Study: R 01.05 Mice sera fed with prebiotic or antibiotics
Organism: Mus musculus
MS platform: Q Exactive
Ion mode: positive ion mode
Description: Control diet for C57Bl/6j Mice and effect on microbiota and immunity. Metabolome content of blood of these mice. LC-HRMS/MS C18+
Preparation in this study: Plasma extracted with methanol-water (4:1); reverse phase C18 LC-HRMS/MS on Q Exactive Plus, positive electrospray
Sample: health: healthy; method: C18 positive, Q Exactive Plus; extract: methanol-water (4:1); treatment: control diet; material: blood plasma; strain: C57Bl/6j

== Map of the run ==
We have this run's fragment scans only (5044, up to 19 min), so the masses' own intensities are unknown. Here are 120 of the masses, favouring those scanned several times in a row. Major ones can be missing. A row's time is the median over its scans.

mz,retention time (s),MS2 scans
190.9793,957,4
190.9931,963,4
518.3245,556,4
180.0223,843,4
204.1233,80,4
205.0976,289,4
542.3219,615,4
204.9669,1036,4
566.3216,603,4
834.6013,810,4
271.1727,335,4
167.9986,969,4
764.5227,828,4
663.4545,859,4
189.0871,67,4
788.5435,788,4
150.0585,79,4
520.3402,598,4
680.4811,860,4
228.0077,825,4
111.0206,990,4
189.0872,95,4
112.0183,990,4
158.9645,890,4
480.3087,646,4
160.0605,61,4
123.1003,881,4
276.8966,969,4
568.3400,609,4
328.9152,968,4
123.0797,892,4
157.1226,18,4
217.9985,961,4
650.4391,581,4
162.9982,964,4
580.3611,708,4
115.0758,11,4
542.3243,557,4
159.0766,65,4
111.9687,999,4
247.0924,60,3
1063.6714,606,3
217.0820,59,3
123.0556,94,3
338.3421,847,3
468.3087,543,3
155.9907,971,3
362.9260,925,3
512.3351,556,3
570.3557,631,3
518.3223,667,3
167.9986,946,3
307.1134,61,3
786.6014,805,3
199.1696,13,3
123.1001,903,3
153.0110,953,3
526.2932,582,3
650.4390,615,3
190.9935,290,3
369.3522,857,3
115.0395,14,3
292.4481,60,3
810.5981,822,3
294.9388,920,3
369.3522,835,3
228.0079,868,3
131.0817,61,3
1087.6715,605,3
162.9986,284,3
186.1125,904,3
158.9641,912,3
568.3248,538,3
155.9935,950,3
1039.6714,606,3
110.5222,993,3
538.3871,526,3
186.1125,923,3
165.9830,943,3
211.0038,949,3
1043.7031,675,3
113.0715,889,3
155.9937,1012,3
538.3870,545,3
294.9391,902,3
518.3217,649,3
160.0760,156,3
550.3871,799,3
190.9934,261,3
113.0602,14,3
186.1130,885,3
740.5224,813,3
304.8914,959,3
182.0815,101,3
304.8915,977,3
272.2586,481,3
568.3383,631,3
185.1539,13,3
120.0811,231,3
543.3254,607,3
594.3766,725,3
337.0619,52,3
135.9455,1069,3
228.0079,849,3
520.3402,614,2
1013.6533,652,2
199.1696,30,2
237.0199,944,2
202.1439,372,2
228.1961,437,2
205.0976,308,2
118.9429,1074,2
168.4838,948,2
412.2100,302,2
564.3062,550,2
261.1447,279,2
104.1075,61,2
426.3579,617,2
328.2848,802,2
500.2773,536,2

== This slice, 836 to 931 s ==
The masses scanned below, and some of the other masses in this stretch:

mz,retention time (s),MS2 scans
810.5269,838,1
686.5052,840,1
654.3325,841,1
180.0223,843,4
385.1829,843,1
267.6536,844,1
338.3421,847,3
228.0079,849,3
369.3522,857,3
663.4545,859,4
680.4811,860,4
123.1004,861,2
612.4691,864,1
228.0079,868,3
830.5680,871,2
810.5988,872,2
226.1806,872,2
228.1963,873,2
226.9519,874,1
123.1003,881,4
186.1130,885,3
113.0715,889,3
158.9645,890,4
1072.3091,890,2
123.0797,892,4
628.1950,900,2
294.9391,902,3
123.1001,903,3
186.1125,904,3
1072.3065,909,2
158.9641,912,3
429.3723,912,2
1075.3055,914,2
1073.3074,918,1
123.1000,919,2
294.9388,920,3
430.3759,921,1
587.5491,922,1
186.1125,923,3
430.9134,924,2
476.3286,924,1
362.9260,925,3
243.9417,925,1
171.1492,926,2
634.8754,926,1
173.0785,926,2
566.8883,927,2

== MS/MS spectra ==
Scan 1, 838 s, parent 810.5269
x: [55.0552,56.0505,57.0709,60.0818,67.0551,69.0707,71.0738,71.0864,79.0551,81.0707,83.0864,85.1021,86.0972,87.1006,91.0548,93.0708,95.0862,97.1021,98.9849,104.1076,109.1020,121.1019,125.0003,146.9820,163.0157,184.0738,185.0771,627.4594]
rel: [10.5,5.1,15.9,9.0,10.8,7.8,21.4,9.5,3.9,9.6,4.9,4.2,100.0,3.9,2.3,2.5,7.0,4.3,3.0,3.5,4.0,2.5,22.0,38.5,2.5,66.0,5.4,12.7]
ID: Not annotated.

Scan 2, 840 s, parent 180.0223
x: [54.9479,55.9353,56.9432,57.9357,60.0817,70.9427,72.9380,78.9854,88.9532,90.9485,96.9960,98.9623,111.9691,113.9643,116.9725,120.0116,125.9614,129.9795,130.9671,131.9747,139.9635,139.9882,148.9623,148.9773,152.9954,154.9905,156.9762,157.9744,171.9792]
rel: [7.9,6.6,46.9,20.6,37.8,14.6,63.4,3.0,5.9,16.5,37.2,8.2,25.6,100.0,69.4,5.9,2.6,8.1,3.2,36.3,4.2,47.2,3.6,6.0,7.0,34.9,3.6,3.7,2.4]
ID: Likely inorganic or metal-containing ion.

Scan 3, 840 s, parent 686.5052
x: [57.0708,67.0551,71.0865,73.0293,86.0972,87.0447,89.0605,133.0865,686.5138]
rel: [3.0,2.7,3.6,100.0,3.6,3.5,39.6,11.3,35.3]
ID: Ion C34H72NO12+, likely [M+NH4]+ of C34H68O12; structure open. A better scan would help confirm this.
Chance of each structure for C34H68O12 [M+NH4]+: 0.14 CCCCCCCCCCCCCOCCOCCOCCOCCOCCOCCOCCOCCOCCOCCC(=O)O; 0.10 CCCCCCCCCCCCCOCCOCCOCCOCCOCCOCCOCCOCCOCCOCCOC=O (in silico); 0.76 none of these
Assigned peaks: 686.5138 C34H72NO12+ (precursor); 133.0865 C6H13O3+; 89.0605 C4H9O2+; 73.0293 C3H5O2+

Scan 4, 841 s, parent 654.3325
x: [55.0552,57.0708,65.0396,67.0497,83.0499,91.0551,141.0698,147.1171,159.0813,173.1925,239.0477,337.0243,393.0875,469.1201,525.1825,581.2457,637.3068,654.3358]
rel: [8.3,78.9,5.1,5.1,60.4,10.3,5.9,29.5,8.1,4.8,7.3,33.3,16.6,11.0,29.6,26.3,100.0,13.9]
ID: [M+NH4]+ of C33H50O8P2; best candidate, uncertain: CC(C)(C)c1ccc(OP2(=O)OCC3(CO2)COP(=O)(Oc2ccc(C(C)(C)C)cc2C(C)(C)C)OC3)c(C(C)(C)C)c1.
Chance of each structure for C33H50O8P2 [M+NH4]+: 0.50 CC(C)(C)c1ccc(OP2(=O)OCC3(CO2)COP(=O)(Oc2ccc(C(C)(C)C)cc2C(C)(C)C)OC3)c(C(C)(C)C)c1; 0.50 none of these
Assigned peaks: 654.3358 C33H54NO8P2+ (precursor); 637.3068 C33H51O8P2+ loss of NH3; 581.2457 C29H43O8P2+ loss of C4H11N; 525.1825 C25H35O8P2+ loss of C8H19N; 469.1201 C21H27O8P2+ loss of C12H27N; 393.0875 C15H23O8P2+; 337.0243 C11H15O8P2+; 239.0477 C11H12O4P+; 159.0813 C11H11O+; 147.1171 C11H15+; 141.0698 C11H9+; 91.0551 C7H7+; 83.0499 C5H7O+; 65.0396 C5H5+; 57.0708 C4H9+; 55.0552 C4H7+

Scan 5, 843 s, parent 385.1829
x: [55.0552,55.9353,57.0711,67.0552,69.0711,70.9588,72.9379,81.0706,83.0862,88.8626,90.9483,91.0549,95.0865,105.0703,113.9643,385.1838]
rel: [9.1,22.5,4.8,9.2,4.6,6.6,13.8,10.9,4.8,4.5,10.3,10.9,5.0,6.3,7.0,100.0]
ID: Not annotated.

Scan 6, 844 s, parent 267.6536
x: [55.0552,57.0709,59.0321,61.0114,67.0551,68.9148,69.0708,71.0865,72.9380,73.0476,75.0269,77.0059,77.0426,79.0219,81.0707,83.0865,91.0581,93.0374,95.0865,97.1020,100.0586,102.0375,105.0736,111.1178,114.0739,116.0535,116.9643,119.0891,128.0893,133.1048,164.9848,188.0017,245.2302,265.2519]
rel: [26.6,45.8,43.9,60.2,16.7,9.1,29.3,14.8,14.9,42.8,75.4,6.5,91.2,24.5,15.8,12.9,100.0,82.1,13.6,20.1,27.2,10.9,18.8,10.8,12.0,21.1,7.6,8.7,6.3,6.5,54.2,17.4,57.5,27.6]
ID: Unassigned.

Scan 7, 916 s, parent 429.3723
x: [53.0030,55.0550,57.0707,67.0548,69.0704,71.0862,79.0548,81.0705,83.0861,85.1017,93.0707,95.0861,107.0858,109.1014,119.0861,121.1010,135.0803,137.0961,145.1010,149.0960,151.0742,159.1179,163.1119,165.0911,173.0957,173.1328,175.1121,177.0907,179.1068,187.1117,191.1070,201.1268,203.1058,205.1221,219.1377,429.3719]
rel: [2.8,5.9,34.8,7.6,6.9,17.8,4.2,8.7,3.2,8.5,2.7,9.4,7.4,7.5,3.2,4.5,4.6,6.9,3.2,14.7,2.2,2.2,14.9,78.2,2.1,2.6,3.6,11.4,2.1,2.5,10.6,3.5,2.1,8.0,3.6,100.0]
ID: Not annotated.

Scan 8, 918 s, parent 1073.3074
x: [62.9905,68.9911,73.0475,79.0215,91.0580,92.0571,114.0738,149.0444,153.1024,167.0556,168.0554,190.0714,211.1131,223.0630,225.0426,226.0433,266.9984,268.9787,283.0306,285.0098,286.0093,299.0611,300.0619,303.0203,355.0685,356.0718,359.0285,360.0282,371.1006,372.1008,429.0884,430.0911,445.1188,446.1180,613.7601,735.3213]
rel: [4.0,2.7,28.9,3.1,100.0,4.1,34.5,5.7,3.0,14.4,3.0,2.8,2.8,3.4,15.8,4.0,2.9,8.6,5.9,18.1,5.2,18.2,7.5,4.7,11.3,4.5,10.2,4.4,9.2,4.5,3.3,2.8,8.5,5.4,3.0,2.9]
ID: Likely siloxane background ion. A better scan would help confirm this.

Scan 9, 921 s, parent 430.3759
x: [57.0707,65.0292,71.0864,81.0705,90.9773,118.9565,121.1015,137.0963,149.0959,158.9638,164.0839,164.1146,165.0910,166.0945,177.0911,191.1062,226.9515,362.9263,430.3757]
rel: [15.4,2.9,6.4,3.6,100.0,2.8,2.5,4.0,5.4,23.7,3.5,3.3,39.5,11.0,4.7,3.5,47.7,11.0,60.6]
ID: Ion formula probably C29H49O2+. What was isolated is the M+1 isotope of that ion.

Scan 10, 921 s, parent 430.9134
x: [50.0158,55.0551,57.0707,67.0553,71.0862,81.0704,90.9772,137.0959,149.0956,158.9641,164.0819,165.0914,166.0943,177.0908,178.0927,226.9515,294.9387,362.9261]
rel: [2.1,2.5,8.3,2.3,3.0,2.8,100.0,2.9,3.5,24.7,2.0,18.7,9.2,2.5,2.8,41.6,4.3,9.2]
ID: Likely salt cluster ion.

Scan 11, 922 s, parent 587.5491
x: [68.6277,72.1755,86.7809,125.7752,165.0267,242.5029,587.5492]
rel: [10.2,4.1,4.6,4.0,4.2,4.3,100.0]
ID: The ion is C36H72N2NaO2+. This ion alone may not settle the call.

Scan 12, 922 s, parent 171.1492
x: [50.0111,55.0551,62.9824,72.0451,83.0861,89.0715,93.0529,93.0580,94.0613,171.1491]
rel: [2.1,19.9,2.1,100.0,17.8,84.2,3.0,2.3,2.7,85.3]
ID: Ion C9H19N2O+, likely [M+H]+ of C9H18N2O; structure open.
Chance of each structure for C9H18N2O [M+H]+: 0.28 3-Cyclohexyl-1,1-dimethylurea, CN(C)C(=O)NC1CCCCC1; 0.72 none of these
Assigned peaks: 171.1491 C9H19N2O+ (precursor); 89.0715 C3H9N2O+ loss of C6H10; 83.0861 C6H11+ loss of C3H8N2O; 72.0451 C3H6NO+ loss of C6H13N; 55.0551 C4H7+ loss of C5H12N2O

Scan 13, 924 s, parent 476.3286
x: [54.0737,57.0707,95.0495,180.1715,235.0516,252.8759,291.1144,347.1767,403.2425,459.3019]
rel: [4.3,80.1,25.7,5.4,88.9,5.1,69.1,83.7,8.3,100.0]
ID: Ion formula probably C28H47NO3P+. This ion alone may not settle the call.

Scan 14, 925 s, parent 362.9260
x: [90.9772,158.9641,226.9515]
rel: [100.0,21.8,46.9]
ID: Likely salt cluster ion.

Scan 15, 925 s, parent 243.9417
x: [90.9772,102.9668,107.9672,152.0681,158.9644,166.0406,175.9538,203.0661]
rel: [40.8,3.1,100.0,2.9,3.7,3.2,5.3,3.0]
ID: Likely inorganic or metal-containing ion.

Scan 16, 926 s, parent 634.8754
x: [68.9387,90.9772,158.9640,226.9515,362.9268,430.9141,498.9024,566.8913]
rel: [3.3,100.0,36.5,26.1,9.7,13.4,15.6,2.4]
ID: Likely salt cluster ion.

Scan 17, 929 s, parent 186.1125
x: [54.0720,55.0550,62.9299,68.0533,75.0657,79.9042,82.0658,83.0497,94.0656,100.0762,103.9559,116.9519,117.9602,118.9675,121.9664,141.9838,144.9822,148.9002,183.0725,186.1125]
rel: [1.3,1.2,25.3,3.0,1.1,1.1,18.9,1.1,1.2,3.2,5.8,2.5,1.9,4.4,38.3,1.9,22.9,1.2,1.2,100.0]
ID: Likely inorganic or metal-containing ion. A better scan would help confirm this.

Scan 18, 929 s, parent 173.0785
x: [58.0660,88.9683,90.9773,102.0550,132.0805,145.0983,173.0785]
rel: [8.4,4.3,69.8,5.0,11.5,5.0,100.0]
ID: Unassigned.

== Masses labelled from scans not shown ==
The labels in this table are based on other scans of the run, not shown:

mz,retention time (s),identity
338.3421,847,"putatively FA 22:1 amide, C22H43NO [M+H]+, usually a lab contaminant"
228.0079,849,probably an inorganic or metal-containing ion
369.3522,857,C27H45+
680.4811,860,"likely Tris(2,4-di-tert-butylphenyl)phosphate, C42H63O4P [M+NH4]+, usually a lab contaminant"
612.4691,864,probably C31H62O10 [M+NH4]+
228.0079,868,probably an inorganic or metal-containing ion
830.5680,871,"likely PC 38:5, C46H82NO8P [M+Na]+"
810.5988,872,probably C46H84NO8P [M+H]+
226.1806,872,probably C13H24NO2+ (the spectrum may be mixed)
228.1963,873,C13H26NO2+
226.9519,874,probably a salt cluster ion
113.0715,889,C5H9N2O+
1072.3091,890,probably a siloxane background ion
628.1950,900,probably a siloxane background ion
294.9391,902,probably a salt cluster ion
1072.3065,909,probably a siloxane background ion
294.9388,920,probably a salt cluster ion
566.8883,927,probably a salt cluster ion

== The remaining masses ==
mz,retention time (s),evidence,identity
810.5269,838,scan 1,not assigned
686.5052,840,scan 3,probably C34H68O12 [M+NH4]+
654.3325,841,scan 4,"tentatively CC(C)(C)c1ccc(OP2(=O)OCC3(CO2)COP(=O)(Oc2ccc(C(C)(C)C)cc2C(C)(C)C)OC3)c(C(C)(C)C)c1, C33H50O8P2 [M+NH4]+, usually a lab contaminant"
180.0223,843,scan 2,probably an inorganic or metal-containing ion
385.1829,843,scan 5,not assigned
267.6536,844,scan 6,not assigned
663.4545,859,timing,"probably [M+H]+ of the molecule that gives 680.4811 (likely Tris(2,4-di-tert-butylphenyl)phosphate), usually a lab contaminant"
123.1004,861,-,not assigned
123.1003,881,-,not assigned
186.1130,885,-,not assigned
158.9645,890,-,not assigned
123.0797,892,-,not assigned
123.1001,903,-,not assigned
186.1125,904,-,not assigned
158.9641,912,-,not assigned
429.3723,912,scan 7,not assigned
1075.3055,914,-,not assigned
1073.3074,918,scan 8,probably a siloxane background ion
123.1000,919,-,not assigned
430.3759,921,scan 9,perhaps an isotope peak of C29H49O2+
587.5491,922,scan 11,probably C36H72N2NaO2+
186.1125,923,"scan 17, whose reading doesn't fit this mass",not assigned
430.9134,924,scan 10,probably a salt cluster ion
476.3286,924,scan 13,tentatively C28H47NO3P+
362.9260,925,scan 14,probably a salt cluster ion
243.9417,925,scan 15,probably an inorganic or metal-containing ion
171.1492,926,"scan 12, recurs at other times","probably C9H18N2O [M+H]+ (perhaps background, or a peak's tail)"
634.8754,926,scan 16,probably a salt cluster ion
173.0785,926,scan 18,not assigned

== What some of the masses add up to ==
- At 860 s, 2 masses probably come from one molecule, likely Tris(2,4-di-tert-butylphenyl)phosphate (C42H63O4P), usually a lab contaminant: 680.4811 [M+NH4]+ and 663.4545 [M+H]+.